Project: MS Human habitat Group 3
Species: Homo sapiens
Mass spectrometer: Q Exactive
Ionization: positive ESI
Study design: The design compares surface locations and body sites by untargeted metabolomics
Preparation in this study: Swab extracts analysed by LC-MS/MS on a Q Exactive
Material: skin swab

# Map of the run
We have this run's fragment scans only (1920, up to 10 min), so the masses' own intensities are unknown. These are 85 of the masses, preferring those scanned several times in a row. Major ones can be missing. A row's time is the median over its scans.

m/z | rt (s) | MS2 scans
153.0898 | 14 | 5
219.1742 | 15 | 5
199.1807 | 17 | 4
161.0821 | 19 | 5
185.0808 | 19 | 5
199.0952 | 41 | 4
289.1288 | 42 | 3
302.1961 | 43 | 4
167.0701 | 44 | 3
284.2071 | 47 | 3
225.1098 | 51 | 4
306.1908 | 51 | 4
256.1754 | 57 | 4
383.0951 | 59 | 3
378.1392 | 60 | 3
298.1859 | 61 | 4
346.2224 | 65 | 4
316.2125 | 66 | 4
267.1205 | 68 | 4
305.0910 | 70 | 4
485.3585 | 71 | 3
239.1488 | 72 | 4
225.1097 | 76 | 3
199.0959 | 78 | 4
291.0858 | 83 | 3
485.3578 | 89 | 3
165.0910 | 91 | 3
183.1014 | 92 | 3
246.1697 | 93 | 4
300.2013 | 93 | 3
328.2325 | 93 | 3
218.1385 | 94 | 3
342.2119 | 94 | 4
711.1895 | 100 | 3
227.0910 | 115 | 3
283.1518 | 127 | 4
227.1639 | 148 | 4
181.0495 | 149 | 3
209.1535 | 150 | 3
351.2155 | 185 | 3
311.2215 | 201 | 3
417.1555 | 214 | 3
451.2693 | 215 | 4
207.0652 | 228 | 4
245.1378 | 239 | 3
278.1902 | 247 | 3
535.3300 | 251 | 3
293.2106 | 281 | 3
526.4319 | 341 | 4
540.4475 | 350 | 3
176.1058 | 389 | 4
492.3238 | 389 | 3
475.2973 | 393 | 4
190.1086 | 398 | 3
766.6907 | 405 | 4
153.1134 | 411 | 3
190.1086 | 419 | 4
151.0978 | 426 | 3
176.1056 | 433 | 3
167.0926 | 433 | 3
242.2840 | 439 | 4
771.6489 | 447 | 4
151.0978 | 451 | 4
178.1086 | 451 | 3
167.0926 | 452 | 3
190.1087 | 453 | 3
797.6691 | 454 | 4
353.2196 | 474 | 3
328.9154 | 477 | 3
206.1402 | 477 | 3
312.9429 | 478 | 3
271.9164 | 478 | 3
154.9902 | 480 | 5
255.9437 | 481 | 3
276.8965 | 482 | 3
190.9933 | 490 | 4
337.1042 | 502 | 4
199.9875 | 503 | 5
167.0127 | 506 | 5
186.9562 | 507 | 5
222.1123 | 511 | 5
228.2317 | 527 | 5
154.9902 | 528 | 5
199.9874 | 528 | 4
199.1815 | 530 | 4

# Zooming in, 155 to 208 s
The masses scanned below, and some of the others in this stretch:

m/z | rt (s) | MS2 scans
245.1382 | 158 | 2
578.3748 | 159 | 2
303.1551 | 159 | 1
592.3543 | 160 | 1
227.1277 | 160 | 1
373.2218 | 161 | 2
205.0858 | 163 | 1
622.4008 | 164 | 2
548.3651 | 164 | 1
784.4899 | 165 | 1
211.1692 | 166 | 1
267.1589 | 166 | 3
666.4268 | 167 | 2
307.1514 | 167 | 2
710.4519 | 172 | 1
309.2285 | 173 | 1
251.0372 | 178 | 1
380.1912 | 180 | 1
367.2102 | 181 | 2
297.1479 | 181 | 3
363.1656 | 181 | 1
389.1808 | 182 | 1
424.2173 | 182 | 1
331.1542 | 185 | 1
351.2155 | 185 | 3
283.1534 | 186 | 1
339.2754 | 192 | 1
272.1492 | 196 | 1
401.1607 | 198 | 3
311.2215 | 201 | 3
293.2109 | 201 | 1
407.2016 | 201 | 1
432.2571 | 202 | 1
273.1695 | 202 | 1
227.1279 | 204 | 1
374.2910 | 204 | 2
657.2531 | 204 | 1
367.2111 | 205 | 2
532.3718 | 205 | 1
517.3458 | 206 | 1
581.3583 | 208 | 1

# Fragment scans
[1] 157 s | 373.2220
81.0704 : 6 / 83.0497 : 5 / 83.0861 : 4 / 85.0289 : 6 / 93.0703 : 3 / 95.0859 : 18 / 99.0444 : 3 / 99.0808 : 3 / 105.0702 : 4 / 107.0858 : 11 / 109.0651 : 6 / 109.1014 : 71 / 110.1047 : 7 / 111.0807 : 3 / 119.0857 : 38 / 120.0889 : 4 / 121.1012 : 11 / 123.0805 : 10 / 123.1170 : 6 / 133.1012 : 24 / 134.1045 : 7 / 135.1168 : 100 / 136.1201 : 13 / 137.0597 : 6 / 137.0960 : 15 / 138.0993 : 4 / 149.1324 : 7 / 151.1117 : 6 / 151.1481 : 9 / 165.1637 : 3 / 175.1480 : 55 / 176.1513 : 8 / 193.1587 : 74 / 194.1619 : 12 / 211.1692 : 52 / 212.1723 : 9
C19H33O7+; most likely C19H32O7 as [M+H]+. No structure assigned. Estimated probability 0.98. Class: Fatty Acyls.
Fragment ions: m/z 81.0704 C6H9+; m/z 83.0497 C5H7O+; m/z 85.0289 C4H5O2+; m/z 95.0859 C7H11+; m/z 105.0702 C8H9+; m/z 107.0858 C8H11+; m/z 109.0651 C7H9O+; m/z 109.1014 C8H13+; m/z 119.0857 C9H11+; m/z 121.1012 C9H13+; m/z 123.0805 C8H11O+; m/z 123.1170 C9H15+; m/z 135.1168 C10H15+; m/z 137.0597 C8H9O2+; m/z 137.0960 C9H13O+; m/z 149.1324 C11H17+; m/z 151.1117 C10H15O+; m/z 151.1481 C11H19+; m/z 175.1480 C13H19+; m/z 193.1587 C13H21O+; m/z 211.1692 C13H23O2+
Chance of each structure for C19H32O7 [M+H]+: CC1=CC(=O)CC(C)(C)C1CCC(C)OC1OC(CO)C(O)C(O)C1O (0.12); something else (0.88)

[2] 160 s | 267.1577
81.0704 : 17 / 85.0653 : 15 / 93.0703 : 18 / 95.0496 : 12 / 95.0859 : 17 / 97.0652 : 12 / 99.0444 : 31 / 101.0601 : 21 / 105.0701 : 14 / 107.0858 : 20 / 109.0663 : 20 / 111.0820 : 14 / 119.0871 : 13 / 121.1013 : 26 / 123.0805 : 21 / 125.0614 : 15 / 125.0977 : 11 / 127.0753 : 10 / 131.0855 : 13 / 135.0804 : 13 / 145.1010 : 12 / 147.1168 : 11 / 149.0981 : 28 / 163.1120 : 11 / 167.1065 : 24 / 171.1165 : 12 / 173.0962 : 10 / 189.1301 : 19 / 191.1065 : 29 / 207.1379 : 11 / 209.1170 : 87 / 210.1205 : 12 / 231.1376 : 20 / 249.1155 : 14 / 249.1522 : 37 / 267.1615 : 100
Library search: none. No confident formula. Neutral losses: 2 H2O to 231.1376, C2H4O2 to 207.1379, C6H10O4 to 121.1013. Small ions: 163.1120 C11H15O+, 147.1168 C11H15+, 145.1010 C11H13+, 135.0804 C9H11O+, 131.0855 C10H11+, 127.0753 C7H11O2+, 123.0805 C8H11O+, 121.1013 C9H13+, 107.0858 C8H11+, 105.0701 C8H9+, 101.0601 C5H9O2+, 99.0444 C5H7O2+, 97.0652 C6H9O+, 95.0859 C7H11+, 95.0496 C6H7O+, 93.0703 C7H9+, 85.0653 C5H9O+, 81.0704 C6H9+.

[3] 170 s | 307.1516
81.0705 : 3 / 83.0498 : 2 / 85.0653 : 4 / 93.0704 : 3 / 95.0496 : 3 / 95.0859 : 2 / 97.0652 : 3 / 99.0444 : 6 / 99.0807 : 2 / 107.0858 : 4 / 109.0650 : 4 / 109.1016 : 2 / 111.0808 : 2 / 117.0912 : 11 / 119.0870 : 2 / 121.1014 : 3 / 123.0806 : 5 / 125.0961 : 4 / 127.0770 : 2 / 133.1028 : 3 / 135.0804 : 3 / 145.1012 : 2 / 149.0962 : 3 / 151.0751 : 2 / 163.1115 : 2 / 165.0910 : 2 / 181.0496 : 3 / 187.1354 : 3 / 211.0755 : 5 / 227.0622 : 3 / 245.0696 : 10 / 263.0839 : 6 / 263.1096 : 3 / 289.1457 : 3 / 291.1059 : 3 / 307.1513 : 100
C15H24NaO5+; most likely C15H24O5 as [M+Na]+. No structure assigned. This scan alone may not settle the call. Estimated probability 0.71.
Fragment ions: m/z 81.0705 C6H9+; m/z 83.0498 C5H7O+; m/z 85.0653 C5H9O+; m/z 93.0704 C7H9+; m/z 95.0496 C6H7O+; m/z 95.0859 C7H11+; m/z 97.0652 C6H9O+; m/z 99.0444 C5H7O2+; m/z 99.0807 C6H11O+; m/z 107.0858 C8H11+; m/z 109.0650 C7H9O+; m/z 109.1016 C8H13+; m/z 111.0808 C7H11O+; m/z 117.0912 C6H13O2+; m/z 121.1014 C9H13+; m/z 123.0806 C8H11O+; m/z 125.0961 C8H13O+; m/z 135.0804 C9H11O+; m/z 145.1012 C11H13+; m/z 149.0962 C10H13O+; m/z 151.0751 C9H11O2+; m/z 163.1115 C11H15O+; m/z 165.0910 C10H13O2+; m/z 181.0496 C9H9O4+; m/z 307.1513 C15H24NaO5+ (precursor)

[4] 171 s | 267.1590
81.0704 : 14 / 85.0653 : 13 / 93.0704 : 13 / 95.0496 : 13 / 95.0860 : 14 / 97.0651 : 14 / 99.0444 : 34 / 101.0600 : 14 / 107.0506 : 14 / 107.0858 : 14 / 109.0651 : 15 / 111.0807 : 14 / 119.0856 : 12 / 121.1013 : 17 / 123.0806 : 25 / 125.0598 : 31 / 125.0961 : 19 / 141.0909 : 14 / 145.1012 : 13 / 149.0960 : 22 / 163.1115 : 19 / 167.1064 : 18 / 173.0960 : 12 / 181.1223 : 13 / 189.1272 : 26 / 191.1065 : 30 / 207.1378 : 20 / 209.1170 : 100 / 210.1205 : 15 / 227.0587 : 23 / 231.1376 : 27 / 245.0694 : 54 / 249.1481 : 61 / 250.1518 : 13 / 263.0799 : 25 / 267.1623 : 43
C15H23O4+; most likely C15H22O4 as [M+H]+. No structure assigned. Estimated probability 0.79.
Fragment ions: m/z 81.0704 C6H9+; m/z 85.0653 C5H9O+; m/z 93.0704 C7H9+; m/z 95.0496 C6H7O+; m/z 95.0860 C7H11+; m/z 97.0651 C6H9O+; m/z 99.0444 C5H7O2+; m/z 101.0600 C5H9O2+; m/z 107.0858 C8H11+; m/z 109.0651 C7H9O+; m/z 111.0807 C7H11O+; m/z 119.0856 C9H11+; m/z 121.1013 C9H13+; m/z 123.0806 C8H11O+; m/z 125.0598 C7H9O2+; m/z 125.0961 C8H13O+; m/z 141.0909 C8H13O2+; m/z 145.1012 C11H13+; m/z 149.0960 C10H13O+; m/z 163.1115 C11H15O+; m/z 167.1064 C10H15O2+; m/z 173.0960 C12H13O+; m/z 181.1223 C11H17O2+; m/z 189.1272 C13H17O+; m/z 191.1065 C12H15O2+; m/z 207.1378 C13H19O2+; m/z 209.1170 C12H17O3+; m/z 231.1376 C15H19O2+; m/z 249.1481 C15H21O3+; m/z 267.1623 C15H23O4+ (precursor)

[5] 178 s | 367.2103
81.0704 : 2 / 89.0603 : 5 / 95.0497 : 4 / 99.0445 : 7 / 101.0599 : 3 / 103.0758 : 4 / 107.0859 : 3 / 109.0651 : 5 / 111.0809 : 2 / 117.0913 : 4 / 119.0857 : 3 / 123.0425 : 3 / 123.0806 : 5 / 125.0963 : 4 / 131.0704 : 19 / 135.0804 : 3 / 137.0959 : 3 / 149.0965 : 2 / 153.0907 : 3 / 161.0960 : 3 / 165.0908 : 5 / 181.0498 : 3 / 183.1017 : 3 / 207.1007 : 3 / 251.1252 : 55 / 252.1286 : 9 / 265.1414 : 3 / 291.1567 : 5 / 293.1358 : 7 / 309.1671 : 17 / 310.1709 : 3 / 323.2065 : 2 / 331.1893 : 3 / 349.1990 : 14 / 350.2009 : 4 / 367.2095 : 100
Probably not a sample metabolite as such: magnesium adduct ion, MgC16H36O5Cl+. Estimated probability 0.67.

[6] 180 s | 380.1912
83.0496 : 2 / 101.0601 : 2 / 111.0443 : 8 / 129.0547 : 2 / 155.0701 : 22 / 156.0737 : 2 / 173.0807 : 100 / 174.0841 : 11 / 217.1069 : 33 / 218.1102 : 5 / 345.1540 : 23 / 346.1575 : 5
[M+NH4]+ of C16H26O9, probably O=C(O)CCCCC(=O)OCCOCCOC(=O)CCCCC(=O)O. Estimated probability 0.79.
Fragment ions: m/z 111.0443 C6H7O2+; m/z 155.0701 C8H11O3+; m/z 173.0807 C8H13O4+ (piece *CCOC(=O)CCCCC(=O)O); m/z 217.1069 C10H17O5+ (piece *CCOCCOC(=O)CCCCC(=O)O); m/z 345.1540 C16H25O8+
Chance of each structure for C16H26O9 [M+NH4]+: O=C(O)CCCCC(=O)OCCOCCOC(=O)CCCCC(=O)O (0.79); something else (0.21)

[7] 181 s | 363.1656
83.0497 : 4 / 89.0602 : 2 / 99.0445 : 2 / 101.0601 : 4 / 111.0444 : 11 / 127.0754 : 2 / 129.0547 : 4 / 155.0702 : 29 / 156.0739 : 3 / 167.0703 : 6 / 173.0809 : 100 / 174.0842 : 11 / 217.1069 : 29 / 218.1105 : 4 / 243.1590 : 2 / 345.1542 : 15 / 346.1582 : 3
Appears at about the same time as scan 6, and the two masses fit one molecule, C16H26O9, as [M+NH4]+ there and [M+H]+ here. Tentatively O=C(O)CCCCC(=O)OCCOCCOC(=O)CCCCC(=O)O (C16H26O9, [M+H]+). Estimated probability 0.56.
Fragment ions: m/z 83.0497 C5H7O+; m/z 101.0601 C5H9O2+; m/z 111.0444 C6H7O2+; m/z 155.0702 C8H11O3+; m/z 167.0703 C9H11O3+; m/z 173.0809 C8H13O4+; m/z 217.1069 C10H17O5+; m/z 345.1542 C16H25O8+
Chance of each structure for C16H26O9 [M+H]+: O=C(O)CCCCC(=O)OCCOCCOC(=O)CCCCC(=O)O (0.56); something else (0.44)

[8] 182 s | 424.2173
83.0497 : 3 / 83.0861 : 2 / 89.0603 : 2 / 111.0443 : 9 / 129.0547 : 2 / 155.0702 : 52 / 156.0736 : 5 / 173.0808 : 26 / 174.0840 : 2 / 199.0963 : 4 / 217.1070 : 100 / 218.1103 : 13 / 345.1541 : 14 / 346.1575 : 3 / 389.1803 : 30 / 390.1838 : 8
C18H34NO10+; most likely C18H30O10 as [M+NH4]+. No structure assigned. Estimated probability 0.95. Class: Carboxylic acids and derivatives.
Fragment ions: m/z 111.0443 C6H7O2+; m/z 155.0702 C8H11O3+; m/z 173.0808 C8H13O4+; m/z 199.0963 C10H15O4+; m/z 217.1070 C10H17O5+; m/z 345.1541 C16H25O8+; m/z 389.1803 C18H29O9+
Chance of each structure for C18H30O10 [M+NH4]+: O=C(CCCCC(=O)OCCOC(=O)CCCCC(=O)OCCO)OCCO (0.47); O=C(O)CCCCC(=O)OCCOCCOCCOC(=O)CCCCC(=O)O (0.06); something else (0.47)

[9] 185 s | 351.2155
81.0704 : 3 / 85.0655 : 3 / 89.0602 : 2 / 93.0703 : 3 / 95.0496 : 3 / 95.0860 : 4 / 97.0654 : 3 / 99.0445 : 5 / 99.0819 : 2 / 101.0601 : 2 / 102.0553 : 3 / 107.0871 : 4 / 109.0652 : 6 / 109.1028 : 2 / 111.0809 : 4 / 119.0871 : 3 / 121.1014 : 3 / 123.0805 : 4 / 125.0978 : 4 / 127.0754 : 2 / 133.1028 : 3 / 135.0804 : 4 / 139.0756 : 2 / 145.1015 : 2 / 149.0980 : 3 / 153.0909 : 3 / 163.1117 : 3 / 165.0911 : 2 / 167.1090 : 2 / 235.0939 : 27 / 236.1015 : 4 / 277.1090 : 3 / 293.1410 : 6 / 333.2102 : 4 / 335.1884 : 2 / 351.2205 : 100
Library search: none. No confident formula. Small ions: 163.1117 C11H15O+, 145.1015 C11H13+, 135.0804 C9H11O+, 127.0754 C7H11O2+, 123.0805 C8H11O+, 121.1014 C9H13+, 111.0809 C7H11O+, 109.0652 C7H9O+, 102.0553 C4H8NO2+, 101.0601 C5H9O2+, 99.0445 C5H7O2+, 97.0654 C6H9O+, 95.0860 C7H11+, 95.0496 C6H7O+, 93.0703 C7H9+, 89.0602 C4H9O2+, 85.0655 C5H9O+, 81.0704 C6H9+.

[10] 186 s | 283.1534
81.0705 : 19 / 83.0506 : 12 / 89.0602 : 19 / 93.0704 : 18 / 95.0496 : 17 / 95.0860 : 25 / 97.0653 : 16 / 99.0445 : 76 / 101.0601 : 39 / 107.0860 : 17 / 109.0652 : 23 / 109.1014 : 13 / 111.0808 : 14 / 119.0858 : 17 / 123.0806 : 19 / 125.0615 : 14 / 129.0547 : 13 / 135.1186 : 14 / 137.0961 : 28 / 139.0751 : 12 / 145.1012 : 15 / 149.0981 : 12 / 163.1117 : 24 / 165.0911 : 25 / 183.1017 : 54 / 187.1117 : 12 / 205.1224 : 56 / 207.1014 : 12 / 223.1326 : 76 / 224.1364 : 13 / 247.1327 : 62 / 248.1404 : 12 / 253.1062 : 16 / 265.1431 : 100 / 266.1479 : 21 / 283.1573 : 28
Level 4: C15H22O5 | [M+H]+.
Fragment ions: m/z 81.0705 C6H9+; m/z 89.0602 C4H9O2+; m/z 93.0704 C7H9+; m/z 95.0496 C6H7O+; m/z 95.0860 C7H11+; m/z 97.0653 C6H9O+; m/z 99.0445 C5H7O2+; m/z 101.0601 C5H9O2+; m/z 107.0860 C8H11+; m/z 109.0652 C7H9O+; m/z 109.1014 C8H13+; m/z 111.0808 C7H11O+; m/z 119.0858 C9H11+; m/z 123.0806 C8H11O+; m/z 129.0547 C6H9O3+; m/z 137.0961 C9H13O+; m/z 139.0751 C8H11O2+; m/z 145.1012 C11H13+; m/z 163.1117 C11H15O+; m/z 165.0911 C10H13O2+; m/z 183.1017 C10H15O3+; m/z 187.1117 C13H15O+; m/z 205.1224 C13H17O2+; m/z 207.1014 C12H15O3+; m/z 223.1326 C13H19O3+; m/z 247.1327 C15H19O3+; m/z 248.1404 C15H20O3+•; m/z 265.1431 C15H21O4+; m/z 283.1573 C15H23O5+ (precursor)

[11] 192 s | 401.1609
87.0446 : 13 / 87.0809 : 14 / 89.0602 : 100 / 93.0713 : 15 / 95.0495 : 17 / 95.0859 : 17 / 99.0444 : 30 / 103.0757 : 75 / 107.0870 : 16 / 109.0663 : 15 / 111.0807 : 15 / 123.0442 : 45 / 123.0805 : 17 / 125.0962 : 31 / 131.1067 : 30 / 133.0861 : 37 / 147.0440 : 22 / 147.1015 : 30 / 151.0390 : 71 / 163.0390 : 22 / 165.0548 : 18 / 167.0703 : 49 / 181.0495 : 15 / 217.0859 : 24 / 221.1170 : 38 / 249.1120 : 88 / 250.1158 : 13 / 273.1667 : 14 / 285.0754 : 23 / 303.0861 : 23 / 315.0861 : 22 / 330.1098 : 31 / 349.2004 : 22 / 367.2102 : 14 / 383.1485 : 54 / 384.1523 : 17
Tentative composition C22H25O7+. Estimated probability 0.61.
Fragment ions: m/z 87.0446 C4H7O2+; m/z 87.0809 C5H11O+; m/z 89.0602 C4H9O2+; m/z 95.0495 C6H7O+; m/z 95.0859 C7H11+; m/z 99.0444 C5H7O2+; m/z 103.0757 C5H11O2+; m/z 111.0807 C7H11O+; m/z 123.0442 C7H7O2+; m/z 123.0805 C8H11O+; m/z 125.0962 C8H13O+; m/z 131.1067 C7H15O2+; m/z 147.0440 C9H7O2+; m/z 147.1015 C7H15O3+; m/z 151.0390 C8H7O3+; m/z 163.0390 C9H7O3+; m/z 165.0548 C9H9O3+; m/z 167.0703 C9H11O3+; m/z 181.0495 C9H9O4+; m/z 217.0859 C13H13O3+; m/z 221.1170 C13H17O3+; m/z 249.1120 C14H17O4+; m/z 285.0754 C16H13O5+; m/z 303.0861 C16H15O6+; m/z 315.0861 C17H15O6+; m/z 330.1098 C18H18O6+•; m/z 383.1485 C22H23O6+

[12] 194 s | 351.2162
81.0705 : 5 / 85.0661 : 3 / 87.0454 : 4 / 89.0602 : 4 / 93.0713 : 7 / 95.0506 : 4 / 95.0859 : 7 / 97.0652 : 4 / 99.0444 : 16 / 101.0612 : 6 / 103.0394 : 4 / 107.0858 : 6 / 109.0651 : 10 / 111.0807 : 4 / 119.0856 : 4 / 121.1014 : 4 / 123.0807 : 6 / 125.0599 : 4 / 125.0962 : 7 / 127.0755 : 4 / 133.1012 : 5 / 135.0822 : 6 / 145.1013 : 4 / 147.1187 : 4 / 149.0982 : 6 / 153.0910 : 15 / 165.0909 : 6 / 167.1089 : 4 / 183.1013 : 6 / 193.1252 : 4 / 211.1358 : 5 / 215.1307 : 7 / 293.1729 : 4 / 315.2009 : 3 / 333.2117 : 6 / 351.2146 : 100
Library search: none. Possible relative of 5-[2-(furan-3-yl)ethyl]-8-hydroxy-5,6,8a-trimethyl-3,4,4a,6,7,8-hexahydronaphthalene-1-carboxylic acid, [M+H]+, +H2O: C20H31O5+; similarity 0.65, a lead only. Candidate ion formulas, none certain: C20H31O5+ 0.51. Top candidate: [M+H]+ of C20H30O5. If C20H31O5+: fragments: 183.1013 C10H15O3+, 165.0909 C10H13O2+, 153.0910 C9H13O2+, 145.1013 C11H13+, 127.0755 C7H11O2+, 125.0962 C8H13O+, 125.0599 C7H9O2+, 123.0807 C8H11O+, 121.1014 C9H13+, 119.0856 C9H11+, 111.0807 C7H11O+, 109.0651 C7H9O+, 107.0858 C8H11+, 103.0394 C4H7O3+, 99.0444 C5H7O2+, 97.0652 C6H9O+, 95.0859 C7H11+, 81.0705 C6H9+.

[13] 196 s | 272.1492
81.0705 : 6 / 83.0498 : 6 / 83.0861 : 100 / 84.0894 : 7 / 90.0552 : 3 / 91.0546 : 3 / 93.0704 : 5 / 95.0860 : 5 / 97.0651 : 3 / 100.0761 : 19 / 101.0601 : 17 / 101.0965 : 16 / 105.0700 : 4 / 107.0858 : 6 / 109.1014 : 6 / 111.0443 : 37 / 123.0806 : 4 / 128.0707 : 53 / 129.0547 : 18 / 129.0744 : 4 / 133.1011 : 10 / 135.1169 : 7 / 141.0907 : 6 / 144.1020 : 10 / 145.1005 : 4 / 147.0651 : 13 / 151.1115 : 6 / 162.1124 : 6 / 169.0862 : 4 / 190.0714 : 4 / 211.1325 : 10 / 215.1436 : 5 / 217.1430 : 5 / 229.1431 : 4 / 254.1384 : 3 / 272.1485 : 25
Tentative composition C13H22NO5+. Estimated probability 0.82.
Fragment ions: m/z 81.0705 C6H9+; m/z 83.0498 C5H7O+; m/z 83.0861 C6H11+; m/z 93.0704 C7H9+; m/z 95.0860 C7H11+; m/z 100.0761 C5H10NO+; m/z 101.0601 C5H9O2+; m/z 101.0965 C6H13O+; m/z 107.0858 C8H11+; m/z 109.1014 C8H13+; m/z 111.0443 C6H7O2+; m/z 128.0707 C6H10NO2+; m/z 129.0547 C6H9O3+; m/z 135.1169 C10H15+; m/z 141.0907 C8H13O2+; m/z 144.1020 C7H14NO2+; m/z 145.1005 C11H13+; m/z 147.0651 C6H11O4+; m/z 151.1115 C10H15O+; m/z 162.1124 C7H16NO3+; m/z 211.1325 C12H19O3+; m/z 217.1430 C11H21O4+; m/z 272.1485 C13H22NO5+ (precursor)

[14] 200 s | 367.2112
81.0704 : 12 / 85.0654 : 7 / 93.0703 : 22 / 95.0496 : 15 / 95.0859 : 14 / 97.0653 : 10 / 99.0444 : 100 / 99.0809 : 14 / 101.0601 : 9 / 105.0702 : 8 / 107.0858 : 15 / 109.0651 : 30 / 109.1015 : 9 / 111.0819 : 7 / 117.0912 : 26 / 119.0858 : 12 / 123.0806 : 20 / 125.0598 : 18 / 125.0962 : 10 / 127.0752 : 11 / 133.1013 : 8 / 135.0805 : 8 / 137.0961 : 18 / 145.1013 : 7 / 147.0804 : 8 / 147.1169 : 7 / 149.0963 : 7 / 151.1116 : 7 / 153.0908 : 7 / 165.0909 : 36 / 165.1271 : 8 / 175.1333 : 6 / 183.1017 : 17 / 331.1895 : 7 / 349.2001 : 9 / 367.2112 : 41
Ion formula C20H31O6+; adduct and structure open. This scan alone may not settle the call. Estimated probability 0.95.
Fragment ions: m/z 81.0704 C6H9+; m/z 85.0654 C5H9O+; m/z 93.0703 C7H9+; m/z 95.0496 C6H7O+; m/z 95.0859 C7H11+; m/z 97.0653 C6H9O+; m/z 99.0444 C5H7O2+; m/z 99.0809 C6H11O+; m/z 101.0601 C5H9O2+; m/z 105.0702 C8H9+; m/z 107.0858 C8H11+; m/z 109.0651 C7H9O+; m/z 109.1015 C8H13+; m/z 117.0912 C6H13O2+; m/z 119.0858 C9H11+; m/z 123.0806 C8H11O+; m/z 125.0598 C7H9O2+; m/z 125.0962 C8H13O+; m/z 127.0752 C7H11O2+; m/z 135.0805 C9H11O+; m/z 137.0961 C9H13O+; m/z 145.1013 C11H13+; m/z 147.0804 C10H11O+; m/z 147.1169 C11H15+; m/z 149.0963 C10H13O+; m/z 151.1116 C10H15O+; m/z 153.0908 C9H13O2+; m/z 165.0909 C10H13O2+; m/z 165.1271 C11H17O+; m/z 175.1333 C9H19O3+; m/z 183.1017 C10H15O3+; m/z 367.2112 C20H31O6+ (precursor)

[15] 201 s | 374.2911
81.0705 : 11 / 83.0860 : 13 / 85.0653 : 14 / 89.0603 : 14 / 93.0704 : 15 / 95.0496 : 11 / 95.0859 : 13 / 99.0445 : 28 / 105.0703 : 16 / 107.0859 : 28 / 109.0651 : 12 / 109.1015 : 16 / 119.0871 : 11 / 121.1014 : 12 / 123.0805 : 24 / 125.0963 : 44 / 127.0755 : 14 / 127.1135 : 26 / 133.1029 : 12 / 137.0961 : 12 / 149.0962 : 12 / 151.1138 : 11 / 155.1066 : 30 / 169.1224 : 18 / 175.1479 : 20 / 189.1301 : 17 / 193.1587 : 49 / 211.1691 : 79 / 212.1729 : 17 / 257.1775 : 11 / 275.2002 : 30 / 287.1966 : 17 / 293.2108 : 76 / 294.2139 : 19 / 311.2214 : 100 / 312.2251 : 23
Tentative composition C20H40NO5+. This scan alone may not settle the call. Estimated probability 0.54.
Fragment ions: m/z 81.0705 C6H9+; m/z 83.0860 C6H11+; m/z 85.0653 C5H9O+; m/z 93.0704 C7H9+; m/z 95.0496 C6H7O+; m/z 95.0859 C7H11+; m/z 99.0445 C5H7O2+; m/z 105.0703 C8H9+; m/z 107.0859 C8H11+; m/z 109.0651 C7H9O+; m/z 109.1015 C8H13+; m/z 121.1014 C9H13+; m/z 123.0805 C8H11O+; m/z 125.0963 C8H13O+; m/z 127.0755 C7H11O2+; m/z 137.0961 C9H13O+; m/z 149.0962 C10H13O+; m/z 155.1066 C9H15O2+; m/z 169.1224 C10H17O2+; m/z 175.1479 C13H19+; m/z 193.1587 C13H21O+; m/z 211.1691 C13H23O2+; m/z 275.2002 C18H27O2+; m/z 293.2108 C18H29O3+; m/z 311.2214 C18H31O4+

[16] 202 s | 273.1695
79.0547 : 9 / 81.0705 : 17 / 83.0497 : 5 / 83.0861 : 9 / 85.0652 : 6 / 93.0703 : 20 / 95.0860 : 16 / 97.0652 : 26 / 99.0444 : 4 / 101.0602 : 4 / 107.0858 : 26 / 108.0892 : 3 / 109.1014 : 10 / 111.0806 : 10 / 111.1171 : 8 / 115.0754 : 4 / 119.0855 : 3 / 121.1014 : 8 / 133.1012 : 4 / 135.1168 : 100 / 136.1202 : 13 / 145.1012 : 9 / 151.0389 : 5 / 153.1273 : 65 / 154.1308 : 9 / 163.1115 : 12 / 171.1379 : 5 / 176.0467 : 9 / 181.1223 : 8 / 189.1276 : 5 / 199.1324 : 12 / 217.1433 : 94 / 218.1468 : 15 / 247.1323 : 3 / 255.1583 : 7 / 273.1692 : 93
C14H25O5+; most likely C14H24O5 as [M+H]+. No structure assigned. Estimated probability 0.86.
Fragment ions: m/z 79.0547 C6H7+; m/z 81.0705 C6H9+; m/z 83.0497 C5H7O+; m/z 83.0861 C6H11+; m/z 85.0652 C5H9O+; m/z 93.0703 C7H9+; m/z 95.0860 C7H11+; m/z 97.0652 C6H9O+; m/z 107.0858 C8H11+; m/z 109.1014 C8H13+; m/z 111.0806 C7H11O+; m/z 111.1171 C8H15+; m/z 121.1014 C9H13+; m/z 135.1168 C10H15+; m/z 145.1012 C11H13+; m/z 153.1273 C10H17O+; m/z 163.1115 C11H15O+; m/z 171.1379 C10H19O2+; m/z 181.1223 C11H17O2+; m/z 189.1276 C13H17O+; m/z 199.1324 C11H19O3+; m/z 217.1433 C11H21O4+; m/z 273.1692 C14H25O5+ (precursor)

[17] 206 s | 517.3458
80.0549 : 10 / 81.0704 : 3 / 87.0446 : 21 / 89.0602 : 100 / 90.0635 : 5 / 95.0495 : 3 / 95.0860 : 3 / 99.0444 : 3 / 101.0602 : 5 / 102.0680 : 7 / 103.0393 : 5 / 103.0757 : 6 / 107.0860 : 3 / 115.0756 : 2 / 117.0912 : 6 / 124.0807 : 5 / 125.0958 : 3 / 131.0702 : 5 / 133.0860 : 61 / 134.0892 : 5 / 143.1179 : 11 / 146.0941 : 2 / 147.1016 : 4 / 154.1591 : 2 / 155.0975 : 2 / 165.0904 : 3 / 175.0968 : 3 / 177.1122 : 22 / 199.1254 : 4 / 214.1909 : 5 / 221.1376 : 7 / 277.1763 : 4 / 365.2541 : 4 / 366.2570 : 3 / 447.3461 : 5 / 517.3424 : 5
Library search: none. No confident formula. Small ions: 143.1179 C7H15N2O+, 131.0702 C6H11O3+, 117.0912 C6H13O2+, 103.0757 C5H11O2+, 103.0393 C4H7O3+, 89.0602 C4H9O2+, 87.0446 C4H7O2+. Often a marker: 89.0602 (polyethylene glycol unit); isomers are possible.

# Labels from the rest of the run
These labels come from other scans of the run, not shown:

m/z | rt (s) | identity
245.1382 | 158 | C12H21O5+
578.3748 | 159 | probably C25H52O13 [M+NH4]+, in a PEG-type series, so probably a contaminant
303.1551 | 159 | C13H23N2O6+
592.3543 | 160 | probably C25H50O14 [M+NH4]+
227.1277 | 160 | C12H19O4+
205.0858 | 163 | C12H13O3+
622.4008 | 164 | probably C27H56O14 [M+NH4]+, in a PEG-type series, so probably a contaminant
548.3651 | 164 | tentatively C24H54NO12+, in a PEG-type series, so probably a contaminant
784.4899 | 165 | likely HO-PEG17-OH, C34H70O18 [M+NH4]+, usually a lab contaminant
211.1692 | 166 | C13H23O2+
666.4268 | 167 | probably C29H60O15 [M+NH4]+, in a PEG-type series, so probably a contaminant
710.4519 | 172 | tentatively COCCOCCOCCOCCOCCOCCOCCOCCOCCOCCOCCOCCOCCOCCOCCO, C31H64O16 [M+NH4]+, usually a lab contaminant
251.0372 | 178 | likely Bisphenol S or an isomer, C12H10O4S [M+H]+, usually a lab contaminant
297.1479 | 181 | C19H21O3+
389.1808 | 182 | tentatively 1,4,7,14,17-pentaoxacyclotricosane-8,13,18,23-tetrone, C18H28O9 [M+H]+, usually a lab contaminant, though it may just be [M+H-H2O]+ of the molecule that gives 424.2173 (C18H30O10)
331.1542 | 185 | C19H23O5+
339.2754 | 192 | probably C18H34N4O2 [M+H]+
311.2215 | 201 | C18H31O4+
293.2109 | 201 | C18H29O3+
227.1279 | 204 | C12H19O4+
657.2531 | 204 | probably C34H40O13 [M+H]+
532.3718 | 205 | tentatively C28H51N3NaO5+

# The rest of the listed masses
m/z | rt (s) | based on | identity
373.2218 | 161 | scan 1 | probably C19H32O7 [M+H]+
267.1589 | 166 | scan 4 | probably C15H22O4 [M+H]+
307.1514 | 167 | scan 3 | probably C15H24O5 [M+Na]+
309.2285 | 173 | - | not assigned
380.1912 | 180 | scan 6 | likely O=C(O)CCCCC(=O)OCCOCCOC(=O)CCCCC(=O)O, C16H26O9 [M+NH4]+, usually a lab contaminant
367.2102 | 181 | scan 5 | probably a magnesium adduct ion
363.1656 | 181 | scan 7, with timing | probably [M+H]+ of the molecule that gives 380.1912 (likely O=C(O)CCCCC(=O)OCCOCCOC(=O)CCCCC(=O)O), usually a lab contaminant
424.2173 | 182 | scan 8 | probably C18H30O10 [M+NH4]+
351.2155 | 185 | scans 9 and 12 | not assigned
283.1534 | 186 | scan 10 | probably C15H22O5 [M+H]+
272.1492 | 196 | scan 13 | tentatively C13H22NO5+
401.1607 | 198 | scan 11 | tentatively C22H25O7+
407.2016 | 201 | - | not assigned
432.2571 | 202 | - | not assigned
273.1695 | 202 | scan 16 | probably C14H24O5 [M+H]+
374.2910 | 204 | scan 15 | tentatively C20H40NO5+
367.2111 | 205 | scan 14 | probably C20H31O6+
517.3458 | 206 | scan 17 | not assigned
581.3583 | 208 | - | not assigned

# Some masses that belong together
- At 180 s, 2 masses probably come from one molecule, likely O=C(O)CCCCC(=O)OCCOCCOC(=O)CCCCC(=O)O (C16H26O9), usually a lab contaminant: 380.1912 [M+NH4]+ and 363.1656 [M+H]+.